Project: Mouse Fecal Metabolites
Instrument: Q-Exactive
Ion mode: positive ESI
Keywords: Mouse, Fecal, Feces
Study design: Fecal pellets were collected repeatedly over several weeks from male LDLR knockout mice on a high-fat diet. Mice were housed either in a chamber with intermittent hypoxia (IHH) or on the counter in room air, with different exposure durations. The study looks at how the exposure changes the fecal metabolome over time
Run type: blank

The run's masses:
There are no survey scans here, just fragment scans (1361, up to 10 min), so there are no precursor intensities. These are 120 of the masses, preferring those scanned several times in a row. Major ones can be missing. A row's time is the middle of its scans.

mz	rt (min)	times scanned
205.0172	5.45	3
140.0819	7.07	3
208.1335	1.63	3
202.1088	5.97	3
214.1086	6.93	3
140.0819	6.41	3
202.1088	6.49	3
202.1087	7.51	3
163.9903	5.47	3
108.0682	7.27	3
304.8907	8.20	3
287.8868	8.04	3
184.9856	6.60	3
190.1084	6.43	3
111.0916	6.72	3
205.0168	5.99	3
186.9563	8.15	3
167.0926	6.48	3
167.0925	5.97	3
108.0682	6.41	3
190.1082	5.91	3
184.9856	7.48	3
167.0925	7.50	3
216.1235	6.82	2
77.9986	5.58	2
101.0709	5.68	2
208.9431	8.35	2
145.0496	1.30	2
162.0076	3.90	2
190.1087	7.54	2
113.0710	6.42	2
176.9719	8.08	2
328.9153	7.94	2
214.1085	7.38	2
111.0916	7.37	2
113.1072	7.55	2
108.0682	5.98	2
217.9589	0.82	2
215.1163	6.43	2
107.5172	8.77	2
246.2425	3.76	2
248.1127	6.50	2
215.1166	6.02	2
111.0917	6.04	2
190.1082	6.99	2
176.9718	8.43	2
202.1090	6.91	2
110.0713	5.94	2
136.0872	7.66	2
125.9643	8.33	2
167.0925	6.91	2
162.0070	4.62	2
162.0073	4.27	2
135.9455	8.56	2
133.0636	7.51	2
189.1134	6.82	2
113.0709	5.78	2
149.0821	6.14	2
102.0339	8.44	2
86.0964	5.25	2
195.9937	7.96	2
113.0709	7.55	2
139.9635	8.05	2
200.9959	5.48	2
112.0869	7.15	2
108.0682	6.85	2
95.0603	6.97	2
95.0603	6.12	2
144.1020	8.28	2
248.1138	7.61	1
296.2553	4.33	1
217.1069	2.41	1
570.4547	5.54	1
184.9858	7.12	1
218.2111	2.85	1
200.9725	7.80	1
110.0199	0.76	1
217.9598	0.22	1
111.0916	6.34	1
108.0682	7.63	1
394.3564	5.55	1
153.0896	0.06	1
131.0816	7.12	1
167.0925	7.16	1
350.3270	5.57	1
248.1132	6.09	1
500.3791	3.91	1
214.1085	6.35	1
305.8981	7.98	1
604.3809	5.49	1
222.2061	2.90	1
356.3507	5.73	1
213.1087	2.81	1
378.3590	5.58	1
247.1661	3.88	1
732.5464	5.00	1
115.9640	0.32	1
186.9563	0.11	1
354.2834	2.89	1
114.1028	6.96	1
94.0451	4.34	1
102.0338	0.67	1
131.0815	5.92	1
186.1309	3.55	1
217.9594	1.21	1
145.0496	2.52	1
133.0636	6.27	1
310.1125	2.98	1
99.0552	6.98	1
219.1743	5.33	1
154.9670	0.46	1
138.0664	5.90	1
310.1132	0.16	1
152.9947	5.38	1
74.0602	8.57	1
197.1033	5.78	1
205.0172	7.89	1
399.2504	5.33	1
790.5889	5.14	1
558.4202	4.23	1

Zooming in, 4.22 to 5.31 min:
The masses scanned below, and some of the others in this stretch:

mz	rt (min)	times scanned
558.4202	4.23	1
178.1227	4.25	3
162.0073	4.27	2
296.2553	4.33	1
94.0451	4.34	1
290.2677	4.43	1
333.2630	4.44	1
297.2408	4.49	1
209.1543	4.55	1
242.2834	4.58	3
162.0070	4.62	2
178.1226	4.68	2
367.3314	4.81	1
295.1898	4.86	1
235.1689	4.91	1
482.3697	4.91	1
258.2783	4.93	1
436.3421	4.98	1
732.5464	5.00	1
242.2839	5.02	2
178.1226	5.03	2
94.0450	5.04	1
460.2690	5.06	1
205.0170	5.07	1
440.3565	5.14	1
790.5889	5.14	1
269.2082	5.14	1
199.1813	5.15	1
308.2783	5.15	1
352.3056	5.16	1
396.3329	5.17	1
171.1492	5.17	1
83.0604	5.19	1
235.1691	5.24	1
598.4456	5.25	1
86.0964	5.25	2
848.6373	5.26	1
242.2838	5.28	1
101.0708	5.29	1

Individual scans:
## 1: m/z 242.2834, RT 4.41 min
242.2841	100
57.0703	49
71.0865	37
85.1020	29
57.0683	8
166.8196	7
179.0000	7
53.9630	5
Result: Ion formula C16H36N+; adduct and structure open. Estimated probability 0.92.
Fragment ions: 242.2841 C16H36N+ precursor; 85.1020 C6H13+ (loss of C10H23N); 71.0865 C5H11+ (loss of C11H25N); 57.0703 C4H9+ (loss of C12H27N)

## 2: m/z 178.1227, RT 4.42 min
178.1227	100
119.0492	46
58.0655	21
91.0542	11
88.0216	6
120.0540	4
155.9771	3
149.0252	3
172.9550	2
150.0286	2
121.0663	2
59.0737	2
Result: Ion formula C11H16NO+; adduct and structure open. Estimated probability 1.00.
Ranked candidates for C11H16NO [M]+: (3-formylphenyl)methyl-trimethylazanium, C[N+](C)(C)Cc1cccc(C=O)c1, p=0.28; (2-formylphenyl)methyl-trimethylazanium, C[N+](C)(C)Cc1ccccc1C=O, p=0.27; trimethyl(phenacyl)azanium, C[N+](C)(C)CC(=O)c1ccccc1, p=0.16; (4-formylphenyl)methyl-trimethylazanium, C[N+](C)(C)Cc1ccc(C=O)cc1, p=0.04; something else, p=0.25
Fragment ions: 178.1227 C11H16NO+ precursor; 119.0492 C8H7O+ (loss of C3H9N); 91.0542 C7H7+ (loss of C4H9NO); 58.0655 C3H8N+ (loss of C8H8O)

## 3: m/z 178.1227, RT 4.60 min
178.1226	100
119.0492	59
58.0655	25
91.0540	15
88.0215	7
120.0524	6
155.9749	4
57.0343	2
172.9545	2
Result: Ion formula C11H16NO+; adduct and structure open. Estimated probability 1.00. Class: Benzene and substituted derivatives.
Ranked candidates for C11H16NO [M]+: (3-formylphenyl)methyl-trimethylazanium, C[N+](C)(C)Cc1cccc(C=O)c1, p=0.29; (2-formylphenyl)methyl-trimethylazanium, C[N+](C)(C)Cc1ccccc1C=O, p=0.27; trimethyl(phenacyl)azanium, C[N+](C)(C)CC(=O)c1ccccc1, p=0.16; (4-formylphenyl)methyl-trimethylazanium, C[N+](C)(C)Cc1ccc(C=O)cc1, p=0.04; something else, p=0.24
Fragment ions: 178.1226 C11H16NO+ precursor; 119.0492 C8H7O+ (loss of C3H9N); 91.0540 C7H7+ (loss of C4H9NO); 58.0655 C3H8N+ (loss of C8H8O); 57.0343 C3H5O+ (loss of C8H11N)

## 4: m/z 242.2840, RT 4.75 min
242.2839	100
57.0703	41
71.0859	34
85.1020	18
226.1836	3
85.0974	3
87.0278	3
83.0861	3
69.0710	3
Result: Ion formula C16H36N+; adduct and structure open. Estimated probability 1.00.
Fragment ions: 242.2839 C16H36N+ precursor; 85.1020 C6H13+ (loss of C10H23N); 83.0861 C6H11+; 71.0859 C5H11+ (loss of C11H25N); 69.0710 C5H9+; 57.0703 C4H9+ (loss of C12H27N)

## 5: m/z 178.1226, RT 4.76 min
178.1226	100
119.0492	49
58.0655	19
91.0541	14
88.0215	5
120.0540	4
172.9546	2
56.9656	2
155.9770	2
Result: Ion formula C11H16NO+; adduct and structure open. Estimated probability 1.00.
Ranked candidates for C11H16NO [M]+: (3-formylphenyl)methyl-trimethylazanium, C[N+](C)(C)Cc1cccc(C=O)c1, p=0.29; (2-formylphenyl)methyl-trimethylazanium, C[N+](C)(C)Cc1ccccc1C=O, p=0.27; trimethyl(phenacyl)azanium, C[N+](C)(C)CC(=O)c1ccccc1, p=0.16; (4-formylphenyl)methyl-trimethylazanium, C[N+](C)(C)Cc1ccc(C=O)cc1, p=0.04; something else, p=0.24
Fragment ions: 178.1226 C11H16NO+ precursor; 119.0492 C8H7O+ (loss of C3H9N); 91.0541 C7H7+ (loss of C4H9NO); 58.0655 C3H8N+ (loss of C8H8O)

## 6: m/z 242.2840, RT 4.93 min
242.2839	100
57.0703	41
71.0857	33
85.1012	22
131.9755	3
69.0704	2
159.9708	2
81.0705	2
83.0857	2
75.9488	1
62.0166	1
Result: Ion formula C16H36N+; adduct and structure open. Estimated probability 1.00.
Fragment ions: 242.2839 C16H36N+ precursor; 85.1012 C6H13+ (loss of C10H23N); 83.0857 C6H11+; 71.0857 C5H11+ (loss of C11H25N); 69.0704 C5H9+; 57.0703 C4H9+ (loss of C12H27N)

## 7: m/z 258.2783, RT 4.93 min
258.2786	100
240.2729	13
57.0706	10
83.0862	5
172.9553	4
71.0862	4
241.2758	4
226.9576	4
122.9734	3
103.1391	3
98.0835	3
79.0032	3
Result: Ion formula C16H36NO+; adduct and structure open.

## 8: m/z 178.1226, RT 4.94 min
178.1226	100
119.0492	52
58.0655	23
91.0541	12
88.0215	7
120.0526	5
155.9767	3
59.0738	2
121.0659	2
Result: Ion formula C11H16NO+; adduct and structure open. Estimated probability 1.00.
Ranked candidates for C11H16NO [M]+: (3-formylphenyl)methyl-trimethylazanium, C[N+](C)(C)Cc1cccc(C=O)c1, p=0.29; (2-formylphenyl)methyl-trimethylazanium, C[N+](C)(C)Cc1ccccc1C=O, p=0.27; trimethyl(phenacyl)azanium, C[N+](C)(C)CC(=O)c1ccccc1, p=0.16; (4-formylphenyl)methyl-trimethylazanium, C[N+](C)(C)Cc1ccc(C=O)cc1, p=0.04; something else, p=0.24
Fragment ions: 178.1226 C11H16NO+ precursor; 119.0492 C8H7O+ (loss of C3H9N); 91.0541 C7H7+ (loss of C4H9NO); 58.0655 C3H8N+ (loss of C8H8O)

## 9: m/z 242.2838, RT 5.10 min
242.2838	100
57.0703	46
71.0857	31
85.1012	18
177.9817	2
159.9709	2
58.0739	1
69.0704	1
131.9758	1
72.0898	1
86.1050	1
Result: Ion formula C16H36N+; adduct and structure open. Estimated probability 1.00.
Fragment ions: 242.2838 C16H36N+ precursor; 85.1012 C6H13+ (loss of C10H23N); 71.0857 C5H11+ (loss of C11H25N); 57.0703 C4H9+ (loss of C12H27N)

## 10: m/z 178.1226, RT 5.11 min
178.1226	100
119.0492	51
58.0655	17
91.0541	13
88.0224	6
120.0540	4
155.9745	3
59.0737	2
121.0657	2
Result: Ion formula C11H16NO+; adduct and structure open. Estimated probability 1.00. Class: Benzene and substituted derivatives.
Ranked candidates for C11H16NO [M]+: (3-formylphenyl)methyl-trimethylazanium, C[N+](C)(C)Cc1cccc(C=O)c1, p=0.29; (2-formylphenyl)methyl-trimethylazanium, C[N+](C)(C)Cc1ccccc1C=O, p=0.27; trimethyl(phenacyl)azanium, C[N+](C)(C)CC(=O)c1ccccc1, p=0.16; (4-formylphenyl)methyl-trimethylazanium, C[N+](C)(C)Cc1ccc(C=O)cc1, p=0.04; something else, p=0.24
Fragment ions: 178.1226 C11H16NO+ precursor; 119.0492 C8H7O+ (loss of C3H9N); 91.0541 C7H7+ (loss of C4H9NO); 58.0655 C3H8N+ (loss of C8H8O)

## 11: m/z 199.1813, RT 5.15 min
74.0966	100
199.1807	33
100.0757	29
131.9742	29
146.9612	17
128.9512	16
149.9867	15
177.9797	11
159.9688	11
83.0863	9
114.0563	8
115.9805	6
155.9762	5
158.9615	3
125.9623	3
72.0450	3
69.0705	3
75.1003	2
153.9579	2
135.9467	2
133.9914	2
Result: C11H23N2O+; most likely C11H22N2O as [M+H]+. No structure assigned. Estimated probability 0.90.
Ranked candidates for C11H22N2O [M+H]+: 3-cyclohexyl-1,1-diethylurea, CCN(CC)C(=O)NC1CCCCC1, p=0.16; 3-(cyclopentylmethyl)-1,1-diethylurea, CCN(CC)C(=O)NCC1CCCC1, p=0.03; something else, p=0.81
Fragment ions: 199.1807 C11H23N2O+ precursor; 100.0757 C5H10NO+ (loss of C6H13N); 83.0863 C6H11+ (loss of C5H12N2O); 74.0966 C4H12N+ (loss of C7H11NO)

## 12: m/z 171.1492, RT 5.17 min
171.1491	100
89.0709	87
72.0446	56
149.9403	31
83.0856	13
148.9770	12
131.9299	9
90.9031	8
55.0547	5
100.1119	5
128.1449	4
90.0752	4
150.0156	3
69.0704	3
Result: C9H19N2O+; most likely C9H18N2O as [M+H]+. No structure assigned. Estimated probability 0.96.
Fragment ions: 171.1491 C9H19N2O+ precursor; 100.1119 C6H14N+ (loss of C3H5NO); 89.0709 C3H9N2O+ (loss of C6H10); 83.0856 C6H11+ (loss of C3H8N2O); 72.0446 C3H6NO+ (loss of C6H13N); 55.0547 C4H7+ (loss of C5H12N2O)

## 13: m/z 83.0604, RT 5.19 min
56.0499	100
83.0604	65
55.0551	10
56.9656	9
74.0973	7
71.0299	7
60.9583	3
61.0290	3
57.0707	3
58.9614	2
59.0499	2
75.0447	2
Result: C4H7N2+; most likely C4H6N2 as [M+H]+. No structure assigned. Estimated probability 0.95.
Ranked candidates for C4H6N2 [M+H]+: Fomepizole, Cc1cn[nH]c1, p=0.48; 4-methylimidazole, Cc1cnc[nH]1, p=0.06; something else, p=0.46
Fragment ions: 83.0604 C4H7N2+ precursor; 56.0499 C3H6N+ (loss of HCN)

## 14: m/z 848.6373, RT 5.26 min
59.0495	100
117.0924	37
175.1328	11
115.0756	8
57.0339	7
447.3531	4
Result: By mass alone: 59.0495 C3H7O+, 57.0339 C3H5O+. No confident formula. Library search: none.

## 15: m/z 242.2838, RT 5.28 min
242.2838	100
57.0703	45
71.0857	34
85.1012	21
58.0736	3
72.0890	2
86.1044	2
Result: Ion formula C16H36N+; adduct and structure open. Estimated probability 1.00.
Fragment ions: 242.2838 C16H36N+ precursor; 85.1012 C6H13+ (loss of C10H23N); 71.0857 C5H11+ (loss of C11H25N); 57.0703 C4H9+ (loss of C12H27N)

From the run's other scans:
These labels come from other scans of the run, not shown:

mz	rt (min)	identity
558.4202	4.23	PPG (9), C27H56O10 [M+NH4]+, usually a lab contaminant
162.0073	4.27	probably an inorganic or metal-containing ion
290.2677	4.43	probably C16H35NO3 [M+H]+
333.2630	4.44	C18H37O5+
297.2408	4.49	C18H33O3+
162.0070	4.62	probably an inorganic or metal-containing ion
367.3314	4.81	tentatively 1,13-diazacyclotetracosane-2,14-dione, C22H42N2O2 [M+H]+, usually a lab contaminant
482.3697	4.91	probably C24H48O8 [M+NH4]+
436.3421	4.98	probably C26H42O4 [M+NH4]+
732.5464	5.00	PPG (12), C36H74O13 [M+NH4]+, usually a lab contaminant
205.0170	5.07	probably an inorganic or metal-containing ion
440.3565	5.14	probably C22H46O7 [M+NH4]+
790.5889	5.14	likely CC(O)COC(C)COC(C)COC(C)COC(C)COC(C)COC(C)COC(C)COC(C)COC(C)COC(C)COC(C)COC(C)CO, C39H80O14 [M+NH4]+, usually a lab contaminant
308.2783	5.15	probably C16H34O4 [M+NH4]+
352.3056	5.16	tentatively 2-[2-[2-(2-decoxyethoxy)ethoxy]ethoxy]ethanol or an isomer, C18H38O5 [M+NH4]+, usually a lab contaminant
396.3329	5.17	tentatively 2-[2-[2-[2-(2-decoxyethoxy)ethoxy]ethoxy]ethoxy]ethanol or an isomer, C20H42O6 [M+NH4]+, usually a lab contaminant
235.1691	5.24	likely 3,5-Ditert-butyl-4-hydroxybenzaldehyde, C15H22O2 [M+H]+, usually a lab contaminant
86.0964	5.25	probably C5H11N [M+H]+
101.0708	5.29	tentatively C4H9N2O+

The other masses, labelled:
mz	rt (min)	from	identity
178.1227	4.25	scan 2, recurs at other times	C11H16NO+ (perhaps background, or a peak's tail)
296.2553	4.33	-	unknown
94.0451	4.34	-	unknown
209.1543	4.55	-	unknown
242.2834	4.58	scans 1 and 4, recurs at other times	C16H36N+ (perhaps background, or a peak's tail)
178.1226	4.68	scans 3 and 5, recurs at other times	C11H16NO+ (perhaps background, or a peak's tail)
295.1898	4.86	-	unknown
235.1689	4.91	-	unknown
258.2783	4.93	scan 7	probably C16H36NO+
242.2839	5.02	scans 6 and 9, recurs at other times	C16H36N+ (perhaps background, or a peak's tail)
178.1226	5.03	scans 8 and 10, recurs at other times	C11H16NO+ (perhaps background, or a peak's tail)
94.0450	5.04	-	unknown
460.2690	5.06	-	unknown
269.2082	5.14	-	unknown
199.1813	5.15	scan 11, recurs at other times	probably C11H22N2O [M+H]+ (perhaps background, or a peak's tail)
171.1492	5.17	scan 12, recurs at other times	probably C9H18N2O [M+H]+ (perhaps background, or a peak's tail)
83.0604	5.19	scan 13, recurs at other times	probably C4H6N2 [M+H]+ (perhaps background, or a peak's tail)
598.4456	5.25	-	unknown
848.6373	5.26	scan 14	unknown
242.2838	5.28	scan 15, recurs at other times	C16H36N+ (perhaps background, or a peak's tail)